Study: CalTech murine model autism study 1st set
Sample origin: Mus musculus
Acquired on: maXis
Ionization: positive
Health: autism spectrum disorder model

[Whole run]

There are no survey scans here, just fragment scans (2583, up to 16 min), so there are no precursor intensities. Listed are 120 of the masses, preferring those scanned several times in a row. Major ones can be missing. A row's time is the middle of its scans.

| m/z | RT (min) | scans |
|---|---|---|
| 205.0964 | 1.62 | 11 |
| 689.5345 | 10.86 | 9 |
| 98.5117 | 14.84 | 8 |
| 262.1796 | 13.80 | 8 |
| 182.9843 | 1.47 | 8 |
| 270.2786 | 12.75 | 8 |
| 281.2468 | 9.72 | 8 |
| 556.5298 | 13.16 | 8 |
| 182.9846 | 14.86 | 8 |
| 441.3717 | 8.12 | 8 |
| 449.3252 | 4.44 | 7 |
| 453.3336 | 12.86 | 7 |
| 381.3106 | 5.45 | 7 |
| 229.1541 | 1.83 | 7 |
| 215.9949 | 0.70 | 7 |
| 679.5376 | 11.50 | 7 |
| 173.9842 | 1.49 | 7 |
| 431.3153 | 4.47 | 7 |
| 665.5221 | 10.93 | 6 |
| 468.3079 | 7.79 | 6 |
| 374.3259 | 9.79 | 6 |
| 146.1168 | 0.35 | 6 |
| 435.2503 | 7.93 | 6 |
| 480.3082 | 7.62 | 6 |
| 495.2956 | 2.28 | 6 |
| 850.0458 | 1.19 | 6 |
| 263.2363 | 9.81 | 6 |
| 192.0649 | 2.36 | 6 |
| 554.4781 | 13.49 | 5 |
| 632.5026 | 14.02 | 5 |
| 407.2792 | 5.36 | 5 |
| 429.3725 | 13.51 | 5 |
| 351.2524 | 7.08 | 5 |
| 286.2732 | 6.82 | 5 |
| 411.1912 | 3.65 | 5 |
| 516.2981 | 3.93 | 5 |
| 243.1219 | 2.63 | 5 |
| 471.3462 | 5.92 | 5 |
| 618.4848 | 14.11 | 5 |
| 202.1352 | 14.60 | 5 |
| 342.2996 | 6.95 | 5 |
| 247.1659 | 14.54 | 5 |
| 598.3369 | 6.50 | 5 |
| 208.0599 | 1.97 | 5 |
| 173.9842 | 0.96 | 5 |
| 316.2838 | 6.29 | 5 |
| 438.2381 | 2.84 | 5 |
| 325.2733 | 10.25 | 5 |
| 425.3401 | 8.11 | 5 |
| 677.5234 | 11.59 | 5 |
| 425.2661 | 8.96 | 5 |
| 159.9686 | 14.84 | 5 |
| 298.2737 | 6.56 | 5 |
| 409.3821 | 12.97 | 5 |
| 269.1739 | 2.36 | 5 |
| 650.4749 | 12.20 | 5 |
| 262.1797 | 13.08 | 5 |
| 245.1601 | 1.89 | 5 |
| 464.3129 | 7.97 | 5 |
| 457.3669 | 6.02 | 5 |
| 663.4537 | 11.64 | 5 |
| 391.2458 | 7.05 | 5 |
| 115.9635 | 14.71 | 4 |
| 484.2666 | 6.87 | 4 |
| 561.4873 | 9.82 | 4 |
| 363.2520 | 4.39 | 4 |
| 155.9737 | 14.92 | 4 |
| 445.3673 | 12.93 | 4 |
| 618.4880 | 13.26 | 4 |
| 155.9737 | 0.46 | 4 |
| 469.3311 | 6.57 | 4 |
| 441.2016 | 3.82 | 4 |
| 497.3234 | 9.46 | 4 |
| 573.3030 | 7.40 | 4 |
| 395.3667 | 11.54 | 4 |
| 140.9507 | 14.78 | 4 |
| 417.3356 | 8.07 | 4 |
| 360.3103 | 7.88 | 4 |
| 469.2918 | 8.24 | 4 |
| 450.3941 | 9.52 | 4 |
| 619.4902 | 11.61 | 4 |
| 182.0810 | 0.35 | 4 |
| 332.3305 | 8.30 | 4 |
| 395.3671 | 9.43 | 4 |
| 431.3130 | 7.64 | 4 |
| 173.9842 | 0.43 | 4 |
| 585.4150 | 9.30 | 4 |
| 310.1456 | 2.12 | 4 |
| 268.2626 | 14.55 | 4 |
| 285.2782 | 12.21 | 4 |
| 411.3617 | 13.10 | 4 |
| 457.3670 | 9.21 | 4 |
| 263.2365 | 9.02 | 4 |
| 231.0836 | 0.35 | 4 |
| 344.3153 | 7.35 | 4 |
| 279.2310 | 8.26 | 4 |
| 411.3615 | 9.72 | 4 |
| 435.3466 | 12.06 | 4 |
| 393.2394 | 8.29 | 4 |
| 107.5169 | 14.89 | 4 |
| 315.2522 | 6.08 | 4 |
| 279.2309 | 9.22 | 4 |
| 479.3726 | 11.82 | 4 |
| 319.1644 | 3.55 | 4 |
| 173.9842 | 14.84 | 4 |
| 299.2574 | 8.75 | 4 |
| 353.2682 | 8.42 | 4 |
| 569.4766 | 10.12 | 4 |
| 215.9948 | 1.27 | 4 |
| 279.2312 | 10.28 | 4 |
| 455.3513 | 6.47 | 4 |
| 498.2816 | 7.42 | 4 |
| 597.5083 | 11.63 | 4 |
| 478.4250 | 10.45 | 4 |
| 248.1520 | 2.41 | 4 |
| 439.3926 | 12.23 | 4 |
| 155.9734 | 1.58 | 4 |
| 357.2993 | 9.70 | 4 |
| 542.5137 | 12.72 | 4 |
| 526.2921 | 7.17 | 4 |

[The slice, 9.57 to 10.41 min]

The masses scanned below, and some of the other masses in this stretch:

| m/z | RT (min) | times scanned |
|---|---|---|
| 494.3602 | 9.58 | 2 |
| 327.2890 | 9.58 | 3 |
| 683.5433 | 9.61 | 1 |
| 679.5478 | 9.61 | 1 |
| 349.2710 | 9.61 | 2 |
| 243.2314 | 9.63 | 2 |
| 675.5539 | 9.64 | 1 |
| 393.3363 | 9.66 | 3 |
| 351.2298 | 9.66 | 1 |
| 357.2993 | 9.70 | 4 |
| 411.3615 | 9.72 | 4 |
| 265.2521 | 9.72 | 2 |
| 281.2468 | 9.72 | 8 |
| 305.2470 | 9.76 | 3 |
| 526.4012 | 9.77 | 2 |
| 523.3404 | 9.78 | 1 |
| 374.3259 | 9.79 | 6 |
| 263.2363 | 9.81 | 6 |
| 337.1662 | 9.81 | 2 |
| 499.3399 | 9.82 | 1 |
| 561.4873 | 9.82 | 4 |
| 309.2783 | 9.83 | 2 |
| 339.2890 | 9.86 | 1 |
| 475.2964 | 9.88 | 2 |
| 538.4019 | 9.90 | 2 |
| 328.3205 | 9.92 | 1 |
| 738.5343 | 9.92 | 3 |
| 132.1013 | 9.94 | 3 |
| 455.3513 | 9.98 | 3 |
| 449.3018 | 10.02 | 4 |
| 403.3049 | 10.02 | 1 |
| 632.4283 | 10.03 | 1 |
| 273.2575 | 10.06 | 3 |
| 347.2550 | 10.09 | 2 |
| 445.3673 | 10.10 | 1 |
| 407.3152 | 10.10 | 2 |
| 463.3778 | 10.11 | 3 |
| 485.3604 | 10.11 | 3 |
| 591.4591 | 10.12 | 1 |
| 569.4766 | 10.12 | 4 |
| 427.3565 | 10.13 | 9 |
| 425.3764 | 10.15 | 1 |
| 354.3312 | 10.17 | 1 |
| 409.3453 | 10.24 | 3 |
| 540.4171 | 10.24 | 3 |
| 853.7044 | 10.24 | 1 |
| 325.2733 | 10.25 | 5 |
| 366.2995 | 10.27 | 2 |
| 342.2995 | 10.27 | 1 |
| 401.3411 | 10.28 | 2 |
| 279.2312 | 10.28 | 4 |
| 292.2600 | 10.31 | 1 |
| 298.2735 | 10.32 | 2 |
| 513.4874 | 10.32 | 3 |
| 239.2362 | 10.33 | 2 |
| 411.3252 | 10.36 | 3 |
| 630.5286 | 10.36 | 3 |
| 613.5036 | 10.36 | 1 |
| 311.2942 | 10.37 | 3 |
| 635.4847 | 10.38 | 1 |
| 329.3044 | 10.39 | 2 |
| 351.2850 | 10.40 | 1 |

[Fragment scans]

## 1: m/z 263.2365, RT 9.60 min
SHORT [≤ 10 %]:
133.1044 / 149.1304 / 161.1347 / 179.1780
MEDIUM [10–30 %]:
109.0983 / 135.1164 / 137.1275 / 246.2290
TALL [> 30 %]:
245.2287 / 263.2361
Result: The ion is C18H31O+.

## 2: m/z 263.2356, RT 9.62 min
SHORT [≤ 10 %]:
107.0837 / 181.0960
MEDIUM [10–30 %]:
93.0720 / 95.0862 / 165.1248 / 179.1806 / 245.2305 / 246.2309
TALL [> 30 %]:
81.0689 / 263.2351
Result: The ion is C18H31O+. A better scan would help confirm this.

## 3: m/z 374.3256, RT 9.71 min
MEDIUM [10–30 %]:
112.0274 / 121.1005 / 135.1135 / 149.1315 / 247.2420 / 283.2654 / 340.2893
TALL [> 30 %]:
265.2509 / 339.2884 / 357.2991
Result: Fragment formulas: 357.2991 C21H41O4+, 339.2884 C21H39O3+, 265.2509 C18H33O+, 121.1005 C9H13+. [M+NH4]+ of MG 18:1, C21H40O4. Estimated probability 0.91.

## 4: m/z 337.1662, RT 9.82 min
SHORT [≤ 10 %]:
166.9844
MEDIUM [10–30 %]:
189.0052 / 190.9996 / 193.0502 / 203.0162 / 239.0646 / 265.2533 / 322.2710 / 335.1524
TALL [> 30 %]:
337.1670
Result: No annotation.

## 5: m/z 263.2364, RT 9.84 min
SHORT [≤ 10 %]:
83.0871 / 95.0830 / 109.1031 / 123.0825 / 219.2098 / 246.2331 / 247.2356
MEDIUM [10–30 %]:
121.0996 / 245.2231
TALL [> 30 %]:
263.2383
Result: No confident match or formula.

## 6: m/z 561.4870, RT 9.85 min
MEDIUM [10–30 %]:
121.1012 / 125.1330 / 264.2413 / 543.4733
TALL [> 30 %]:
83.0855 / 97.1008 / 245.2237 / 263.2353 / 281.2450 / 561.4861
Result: The ion is C36H65O4+. Estimated probability 1.00. Likely class: Fatty Acyls.

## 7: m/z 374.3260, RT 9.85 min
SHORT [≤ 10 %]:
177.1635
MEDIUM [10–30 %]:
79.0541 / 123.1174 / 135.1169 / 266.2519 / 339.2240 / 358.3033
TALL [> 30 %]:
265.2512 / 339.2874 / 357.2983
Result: Likely the lipid MG 18:1 (C21H40O4, [M+NH4]+). Estimated probability 0.89.

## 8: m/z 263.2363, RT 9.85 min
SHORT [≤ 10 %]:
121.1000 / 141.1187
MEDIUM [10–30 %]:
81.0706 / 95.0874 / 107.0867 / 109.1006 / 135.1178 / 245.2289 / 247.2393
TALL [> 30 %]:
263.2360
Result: The ion is C18H31O+. May be an in-source fragment.

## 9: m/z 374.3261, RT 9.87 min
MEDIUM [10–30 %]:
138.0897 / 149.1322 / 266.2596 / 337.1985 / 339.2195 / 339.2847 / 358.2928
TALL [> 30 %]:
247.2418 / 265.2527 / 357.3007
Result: Assigned product ions: 358.2928 C20H40NO4+, 247.2418 C18H31+, 149.1322 C11H17+. Best ion formula, uncertain: C21H44NO4+.

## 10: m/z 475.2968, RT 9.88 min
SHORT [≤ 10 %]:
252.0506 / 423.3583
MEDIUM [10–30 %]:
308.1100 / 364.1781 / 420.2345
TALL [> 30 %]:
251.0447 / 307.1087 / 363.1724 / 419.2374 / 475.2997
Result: Best ion formula, uncertain: C28H44O4P+. This spectrum alone may not be enough to confirm it.

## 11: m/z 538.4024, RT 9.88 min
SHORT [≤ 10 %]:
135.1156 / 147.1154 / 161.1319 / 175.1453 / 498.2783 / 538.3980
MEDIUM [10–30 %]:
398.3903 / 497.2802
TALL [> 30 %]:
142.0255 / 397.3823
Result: Neutral losses: C2H8NO4P to 397.3823.

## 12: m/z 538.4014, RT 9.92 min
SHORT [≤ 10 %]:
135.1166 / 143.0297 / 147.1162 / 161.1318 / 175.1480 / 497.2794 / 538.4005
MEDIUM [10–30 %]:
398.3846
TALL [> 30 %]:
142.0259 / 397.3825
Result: Peaks explained: 397.3825 C29H49+, 142.0259 C2H9NO4P+. Likely formula C31H56NO4P ([M+H]+, ion C31H57NO4P+). Estimated probability 0.76. Likely class: Steroids and steroid derivatives.

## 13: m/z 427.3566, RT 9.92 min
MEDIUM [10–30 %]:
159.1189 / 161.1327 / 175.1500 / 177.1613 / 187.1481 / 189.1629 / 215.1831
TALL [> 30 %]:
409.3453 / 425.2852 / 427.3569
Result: The ion is C29H47O2+. A better scan would help confirm this.

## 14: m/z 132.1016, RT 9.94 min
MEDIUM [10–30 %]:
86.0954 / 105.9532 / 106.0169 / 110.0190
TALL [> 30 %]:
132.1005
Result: Likely formula C6H13NO2 ([M+H]+, ion C6H14NO2+).

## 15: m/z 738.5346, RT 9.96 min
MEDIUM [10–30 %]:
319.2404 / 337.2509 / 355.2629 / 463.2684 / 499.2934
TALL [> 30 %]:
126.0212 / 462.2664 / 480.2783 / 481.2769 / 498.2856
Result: Unknown.

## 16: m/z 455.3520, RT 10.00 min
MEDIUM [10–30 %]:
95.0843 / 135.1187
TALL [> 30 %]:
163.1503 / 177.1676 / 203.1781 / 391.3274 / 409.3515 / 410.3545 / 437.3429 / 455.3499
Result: The ion is C30H47O3+.

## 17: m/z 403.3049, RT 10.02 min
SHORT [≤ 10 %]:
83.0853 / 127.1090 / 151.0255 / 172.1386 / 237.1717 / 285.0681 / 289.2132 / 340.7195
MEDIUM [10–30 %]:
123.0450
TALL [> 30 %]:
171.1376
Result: Likely formula C22H42O6 ([M+H]+, ion C22H43O6+). A better scan would help confirm this. Estimated probability 0.80.
Structure candidates for C22H42O6 [M+H]+, most likely first: Triethylene glycol bis(2-ethylhexanoate), CCCCC(CC)C(=O)OCCOCCOCCOC(=O)C(CC)CCCC, p=0.11; something else, p=0.89

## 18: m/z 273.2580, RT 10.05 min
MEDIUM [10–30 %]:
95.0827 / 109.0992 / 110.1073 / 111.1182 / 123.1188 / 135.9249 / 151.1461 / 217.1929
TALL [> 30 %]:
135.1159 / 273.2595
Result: By mass alone: 135.1159 C10H15+.

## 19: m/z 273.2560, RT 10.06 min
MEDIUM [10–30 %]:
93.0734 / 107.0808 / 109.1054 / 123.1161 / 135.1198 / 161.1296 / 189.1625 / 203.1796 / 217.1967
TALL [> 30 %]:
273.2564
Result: Best ion formula, uncertain: C20H33+. A better scan would help confirm this.

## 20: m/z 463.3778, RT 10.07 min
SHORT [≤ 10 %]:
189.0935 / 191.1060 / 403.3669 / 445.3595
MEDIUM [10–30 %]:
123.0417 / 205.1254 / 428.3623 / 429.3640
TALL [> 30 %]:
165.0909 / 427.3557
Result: Likely formula C29H50O4 ([M+H]+, ion C29H51O4+). A better scan would help confirm this. Estimated probability 0.70.

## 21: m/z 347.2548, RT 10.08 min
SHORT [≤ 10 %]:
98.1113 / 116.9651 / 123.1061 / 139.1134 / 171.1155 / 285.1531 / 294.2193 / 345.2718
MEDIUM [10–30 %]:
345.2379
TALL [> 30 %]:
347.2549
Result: Best ion formula, uncertain: C20H36NaO3+. Another ion of the same compound would help confirm this.

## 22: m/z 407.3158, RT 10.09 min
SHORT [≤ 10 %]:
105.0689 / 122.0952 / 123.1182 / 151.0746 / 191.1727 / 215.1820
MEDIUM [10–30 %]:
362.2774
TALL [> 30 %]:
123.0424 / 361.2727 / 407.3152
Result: Neutral losses: C2H6O to 361.2727. By mass alone: 105.0689 C8H9+.

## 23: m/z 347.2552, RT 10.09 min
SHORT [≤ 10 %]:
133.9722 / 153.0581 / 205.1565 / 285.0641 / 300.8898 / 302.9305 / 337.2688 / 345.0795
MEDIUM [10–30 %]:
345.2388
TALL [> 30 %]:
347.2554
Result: Best ion formula, uncertain: C20H36NaO3+. Another ion of the same compound would help confirm this.

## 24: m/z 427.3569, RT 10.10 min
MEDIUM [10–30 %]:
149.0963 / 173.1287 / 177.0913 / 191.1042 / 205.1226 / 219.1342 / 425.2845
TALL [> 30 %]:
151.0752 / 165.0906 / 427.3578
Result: Tentative formulas, best first: C29H47O2+ 0.41. By mass alone: 165.0906 C10H13O2+, 151.0752 C9H11O2+.

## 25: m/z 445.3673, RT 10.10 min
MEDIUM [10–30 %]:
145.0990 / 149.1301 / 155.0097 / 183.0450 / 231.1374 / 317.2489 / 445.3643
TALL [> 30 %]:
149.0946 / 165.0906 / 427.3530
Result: Comes out with scan 20, and together they fit one molecule, C29H50O4, as [M+H]+ there and [M+H-H2O]+ here. So this ion is probably C29H49O3+.

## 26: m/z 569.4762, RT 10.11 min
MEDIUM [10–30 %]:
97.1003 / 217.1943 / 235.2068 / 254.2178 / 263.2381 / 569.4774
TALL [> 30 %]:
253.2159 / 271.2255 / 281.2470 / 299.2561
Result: Peaks explained: 299.2561 C18H35O3+, 281.2470 C18H33O2+, 271.2255 C16H31O3+, 253.2159 C16H29O2+, 217.1943 C16H25+, 97.1003 C7H13+. Best ion formula, uncertain: C34H65O6+. Estimated probability 0.69.

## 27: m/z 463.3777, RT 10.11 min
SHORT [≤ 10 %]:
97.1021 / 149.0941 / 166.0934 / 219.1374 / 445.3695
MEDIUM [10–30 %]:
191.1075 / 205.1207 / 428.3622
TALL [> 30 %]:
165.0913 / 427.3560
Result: The ion is C29H51O4+. A better scan would help confirm this. Estimated probability 0.90.

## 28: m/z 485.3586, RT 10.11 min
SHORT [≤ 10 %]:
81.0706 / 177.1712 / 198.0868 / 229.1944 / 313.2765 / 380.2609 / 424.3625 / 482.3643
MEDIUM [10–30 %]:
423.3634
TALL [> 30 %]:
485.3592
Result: Comes out with scan 20, and the two masses fit one molecule, C29H50O4, as [M+H]+ there and [M+Na]+ here. So this ion is probably C29H50NaO4+.

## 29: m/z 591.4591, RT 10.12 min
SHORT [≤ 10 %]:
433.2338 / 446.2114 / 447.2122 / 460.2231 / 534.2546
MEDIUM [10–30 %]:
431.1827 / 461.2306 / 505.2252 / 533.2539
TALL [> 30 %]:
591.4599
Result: Best ion formula, uncertain: C34H64NaO6+.

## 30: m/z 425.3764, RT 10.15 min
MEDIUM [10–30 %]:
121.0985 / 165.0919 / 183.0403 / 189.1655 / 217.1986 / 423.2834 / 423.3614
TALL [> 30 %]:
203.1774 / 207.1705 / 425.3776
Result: The ion is C30H49O+. A better scan would help confirm this. Some main peaks are unassigned, so the spectrum may be mixed.

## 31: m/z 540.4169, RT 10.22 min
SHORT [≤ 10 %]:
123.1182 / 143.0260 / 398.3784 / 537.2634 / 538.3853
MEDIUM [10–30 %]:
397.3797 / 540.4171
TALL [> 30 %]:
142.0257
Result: Likely formula C31H58NO4P ([M+H]+, ion C31H59NO4P+). Estimated probability 0.78.
Structure candidates for C31H58NO4P [M+H]+, most likely first: CCC(CCC(C)C1CCC2C3CCC4CC(OP(=O)(O)OCCN)CCC4(C)C3CCC12C)C(C)C, p=0.48; something else, p=0.52

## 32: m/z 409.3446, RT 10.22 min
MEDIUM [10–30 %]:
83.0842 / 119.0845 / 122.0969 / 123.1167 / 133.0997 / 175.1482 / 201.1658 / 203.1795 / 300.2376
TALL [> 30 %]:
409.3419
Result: By mass alone: 123.1167 C9H15+, 119.0845 C9H11+.

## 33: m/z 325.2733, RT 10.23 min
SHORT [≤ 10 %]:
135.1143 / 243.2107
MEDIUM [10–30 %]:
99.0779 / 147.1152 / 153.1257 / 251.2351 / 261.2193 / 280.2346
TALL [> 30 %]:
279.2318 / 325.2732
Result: The ion is C20H37O3+. A better scan would help confirm this.

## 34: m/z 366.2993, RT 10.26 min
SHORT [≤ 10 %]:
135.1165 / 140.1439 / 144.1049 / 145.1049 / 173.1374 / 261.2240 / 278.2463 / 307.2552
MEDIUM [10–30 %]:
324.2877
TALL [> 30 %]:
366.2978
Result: The ion is C22H40NO3+.

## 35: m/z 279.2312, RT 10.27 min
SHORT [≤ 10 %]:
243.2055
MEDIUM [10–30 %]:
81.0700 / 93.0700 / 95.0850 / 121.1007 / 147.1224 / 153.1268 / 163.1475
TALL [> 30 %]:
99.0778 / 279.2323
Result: The ion is C18H31O2+.

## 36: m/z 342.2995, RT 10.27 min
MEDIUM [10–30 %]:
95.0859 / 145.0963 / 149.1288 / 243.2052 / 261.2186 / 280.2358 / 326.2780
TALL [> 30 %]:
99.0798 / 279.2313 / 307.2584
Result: Tentatively the lipid FA 20:2;O (C20H36O3, [M+NH4]+). Estimated probability 0.53.

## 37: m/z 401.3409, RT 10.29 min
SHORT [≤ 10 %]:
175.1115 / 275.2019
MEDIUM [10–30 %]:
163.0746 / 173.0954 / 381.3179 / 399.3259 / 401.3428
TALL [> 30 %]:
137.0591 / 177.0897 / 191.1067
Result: Fragment formulas: 191.1067 C12H15O2+, 177.0897 C11H13O2+, 173.0954 C12H13O+, 137.0591 C8H9O2+. Likely formula C27H44O2 ([M+H]+, ion C27H45O2+). Estimated probability 0.80. Likely class: Prenol lipids.

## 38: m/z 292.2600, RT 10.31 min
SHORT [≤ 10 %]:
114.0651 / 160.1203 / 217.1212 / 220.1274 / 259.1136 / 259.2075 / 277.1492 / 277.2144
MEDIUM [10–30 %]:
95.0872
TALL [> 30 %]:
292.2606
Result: Best ion formula, uncertain: C17H35NNaO+. Another ion of the same compound would help confirm this.

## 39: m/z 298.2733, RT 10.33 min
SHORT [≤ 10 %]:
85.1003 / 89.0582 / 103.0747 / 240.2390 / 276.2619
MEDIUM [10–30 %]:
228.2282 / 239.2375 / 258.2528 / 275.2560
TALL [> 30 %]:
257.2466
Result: Best ion formula, uncertain: C18H36NO2+. Another ion of the same compound would help confirm this. Estimated probability 0.72.

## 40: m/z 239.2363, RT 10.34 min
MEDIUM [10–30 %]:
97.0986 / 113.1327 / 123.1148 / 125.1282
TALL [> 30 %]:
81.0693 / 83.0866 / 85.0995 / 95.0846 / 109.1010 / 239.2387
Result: The ion is C16H31O+. Estimated probability 0.98. Likely class: Fatty Acyls. A better scan would help confirm this.
Structure candidates for C16H32O2 [M+H-H2O]+, most likely first: Palmitic acid, CCCCCCCCCCCCCCCC(=O)O, p=0.47; 2,3-dimethyltetradecanoic acid, CCCCCCCCCCCC(C)C(C)C(=O)O, p=0.05; something else, p=0.48

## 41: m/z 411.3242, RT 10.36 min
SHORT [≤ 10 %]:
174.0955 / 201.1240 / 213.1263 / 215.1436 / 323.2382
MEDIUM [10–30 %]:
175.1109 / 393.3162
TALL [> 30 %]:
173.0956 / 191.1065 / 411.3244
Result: The ion is C28H43O2+. A better scan would help confirm this. Estimated probability 0.97.
Structure candidates, most likely first: Ergosterol peroxide, CC(C)C(C)C=CC(C)C1CCC2C1(C)CCC1C23C=CC2(CC(O)CCC12C)OO3 as [M+H-H2O]+, p=0.23; 3beta,5alpha-dihydroxyergosta-7,22-dien-6-one, CC(C)C(C)C=CC(C)C1CCC2C3=CC(=O)C4(O)CC(O)CCC4(C)C3CCC21C as [M+H-H2O]+, p=0.06; beta-Tocotrienol, CC(C)=CCCC(C)=CCCC(C)=CCCC1(C)CCc2c(C)c(O)cc(C)c2O1 as [M+H]+, p=0.04; (6alpha,22E)-6-Hydroxy-4,7,22-ergostatrien-3-one, CC(C)C(C)C=CC(C)C1CCC2C3=CC(O)C4=CC(=O)CCC4(C)C3CCC21C as [M+H]+, p=0.03; something else, p=0.64

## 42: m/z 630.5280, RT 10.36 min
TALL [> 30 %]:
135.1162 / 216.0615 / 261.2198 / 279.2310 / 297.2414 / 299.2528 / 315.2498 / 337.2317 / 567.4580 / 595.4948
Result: Best ion formula, uncertain: C36H72NO7+.

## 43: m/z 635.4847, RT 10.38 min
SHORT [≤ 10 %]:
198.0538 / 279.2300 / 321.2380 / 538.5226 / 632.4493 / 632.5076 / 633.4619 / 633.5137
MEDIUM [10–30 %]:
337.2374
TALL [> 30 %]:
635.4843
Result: Fragments: 321.2380 C18H34NaO3+, 279.2300 C18H31O2+. Best ion formula, uncertain: C36H68NaO7+.

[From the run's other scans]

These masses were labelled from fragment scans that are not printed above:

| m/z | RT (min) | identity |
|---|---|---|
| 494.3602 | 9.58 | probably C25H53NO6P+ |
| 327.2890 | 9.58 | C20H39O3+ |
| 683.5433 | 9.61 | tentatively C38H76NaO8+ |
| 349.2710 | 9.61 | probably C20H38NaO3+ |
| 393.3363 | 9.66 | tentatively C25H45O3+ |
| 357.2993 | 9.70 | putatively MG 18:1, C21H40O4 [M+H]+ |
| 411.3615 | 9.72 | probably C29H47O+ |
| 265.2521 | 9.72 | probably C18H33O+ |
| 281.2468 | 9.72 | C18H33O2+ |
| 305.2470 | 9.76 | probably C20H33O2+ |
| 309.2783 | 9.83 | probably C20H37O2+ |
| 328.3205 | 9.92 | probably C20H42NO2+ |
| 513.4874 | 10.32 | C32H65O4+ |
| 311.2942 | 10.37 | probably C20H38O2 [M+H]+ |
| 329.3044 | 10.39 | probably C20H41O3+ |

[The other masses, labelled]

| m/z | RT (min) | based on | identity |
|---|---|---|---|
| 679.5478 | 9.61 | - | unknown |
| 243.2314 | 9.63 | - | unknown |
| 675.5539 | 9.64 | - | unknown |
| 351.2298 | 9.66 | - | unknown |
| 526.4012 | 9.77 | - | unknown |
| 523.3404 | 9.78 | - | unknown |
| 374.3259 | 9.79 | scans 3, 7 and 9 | MG 18:1, C21H40O4 [M+NH4]+ |
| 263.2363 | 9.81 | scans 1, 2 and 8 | probably C18H31O+ |
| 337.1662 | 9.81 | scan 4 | unknown |
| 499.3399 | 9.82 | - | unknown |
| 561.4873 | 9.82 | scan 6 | C36H65O4+ |
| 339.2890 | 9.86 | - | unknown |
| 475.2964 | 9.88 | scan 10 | tentatively C28H44O4P+ |
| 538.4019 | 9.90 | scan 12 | probably C31H56NO4P [M+H]+ |
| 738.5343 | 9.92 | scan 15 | unknown |
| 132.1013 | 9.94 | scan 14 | probably C6H13NO2 [M+H]+ |
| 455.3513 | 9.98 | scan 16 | probably C30H47O3+ |
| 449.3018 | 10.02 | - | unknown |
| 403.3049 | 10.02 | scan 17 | probably C22H42O6 [M+H]+ |
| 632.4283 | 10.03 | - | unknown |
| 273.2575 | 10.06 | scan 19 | tentatively C20H33+ |
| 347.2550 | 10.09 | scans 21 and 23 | tentatively C20H36NaO3+ |
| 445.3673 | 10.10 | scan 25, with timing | probably [M+H-H2O]+ of the molecule that gives 463.3778 (C29H50O4) |
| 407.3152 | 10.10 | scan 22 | unknown |
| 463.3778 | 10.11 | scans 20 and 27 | probably C29H50O4 [M+H]+ |
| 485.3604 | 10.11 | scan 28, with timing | probably [M+Na]+ of the molecule that gives 463.3778 (C29H50O4) |
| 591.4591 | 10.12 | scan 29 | tentatively C34H64NaO6+ |
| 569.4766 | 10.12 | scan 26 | tentatively C34H65O6+ |
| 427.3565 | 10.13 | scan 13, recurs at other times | probably C29H47O2+ (perhaps background, or a peak's tail) |
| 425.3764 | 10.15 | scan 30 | probably C30H49O+ (the spectrum may be mixed) |
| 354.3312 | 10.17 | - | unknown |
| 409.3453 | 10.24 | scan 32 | unknown |
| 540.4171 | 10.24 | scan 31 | probably C31H58NO4P [M+H]+ |
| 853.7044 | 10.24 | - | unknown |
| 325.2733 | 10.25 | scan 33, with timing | probably [M+H]+ of the molecule that gives 342.2995 (tentatively FA 20:2;O) |
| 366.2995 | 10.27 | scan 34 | probably C22H40NO3+ |
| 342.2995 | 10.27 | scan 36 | tentatively FA 20:2;O, C20H36O3 [M+NH4]+ |
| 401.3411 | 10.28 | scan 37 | probably C27H44O2 [M+H]+ |
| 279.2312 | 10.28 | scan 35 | probably C18H31O2+ |
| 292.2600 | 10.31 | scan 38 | tentatively C17H35NNaO+ |
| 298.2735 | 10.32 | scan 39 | tentatively C18H36NO2+ |
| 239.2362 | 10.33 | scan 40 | probably C16H31O+ |
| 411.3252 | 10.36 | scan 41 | probably C28H43O2+ |
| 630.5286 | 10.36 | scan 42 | tentatively C36H72NO7+ |
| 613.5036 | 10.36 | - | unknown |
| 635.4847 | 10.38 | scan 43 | tentatively C36H68NaO7+ |
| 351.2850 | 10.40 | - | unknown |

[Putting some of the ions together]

- At 10.11 min, 3 masses probably come from one molecule, C29H50O4: 463.3778 [M+H]+, 485.3604 [M+Na]+ and 445.3673 [M+H-H2O]+.
- At 10.27 min, 2 masses probably come from one molecule, tentatively FA 20:2;O (C20H36O3): 342.2995 [M+NH4]+ and 325.2733 [M+H]+.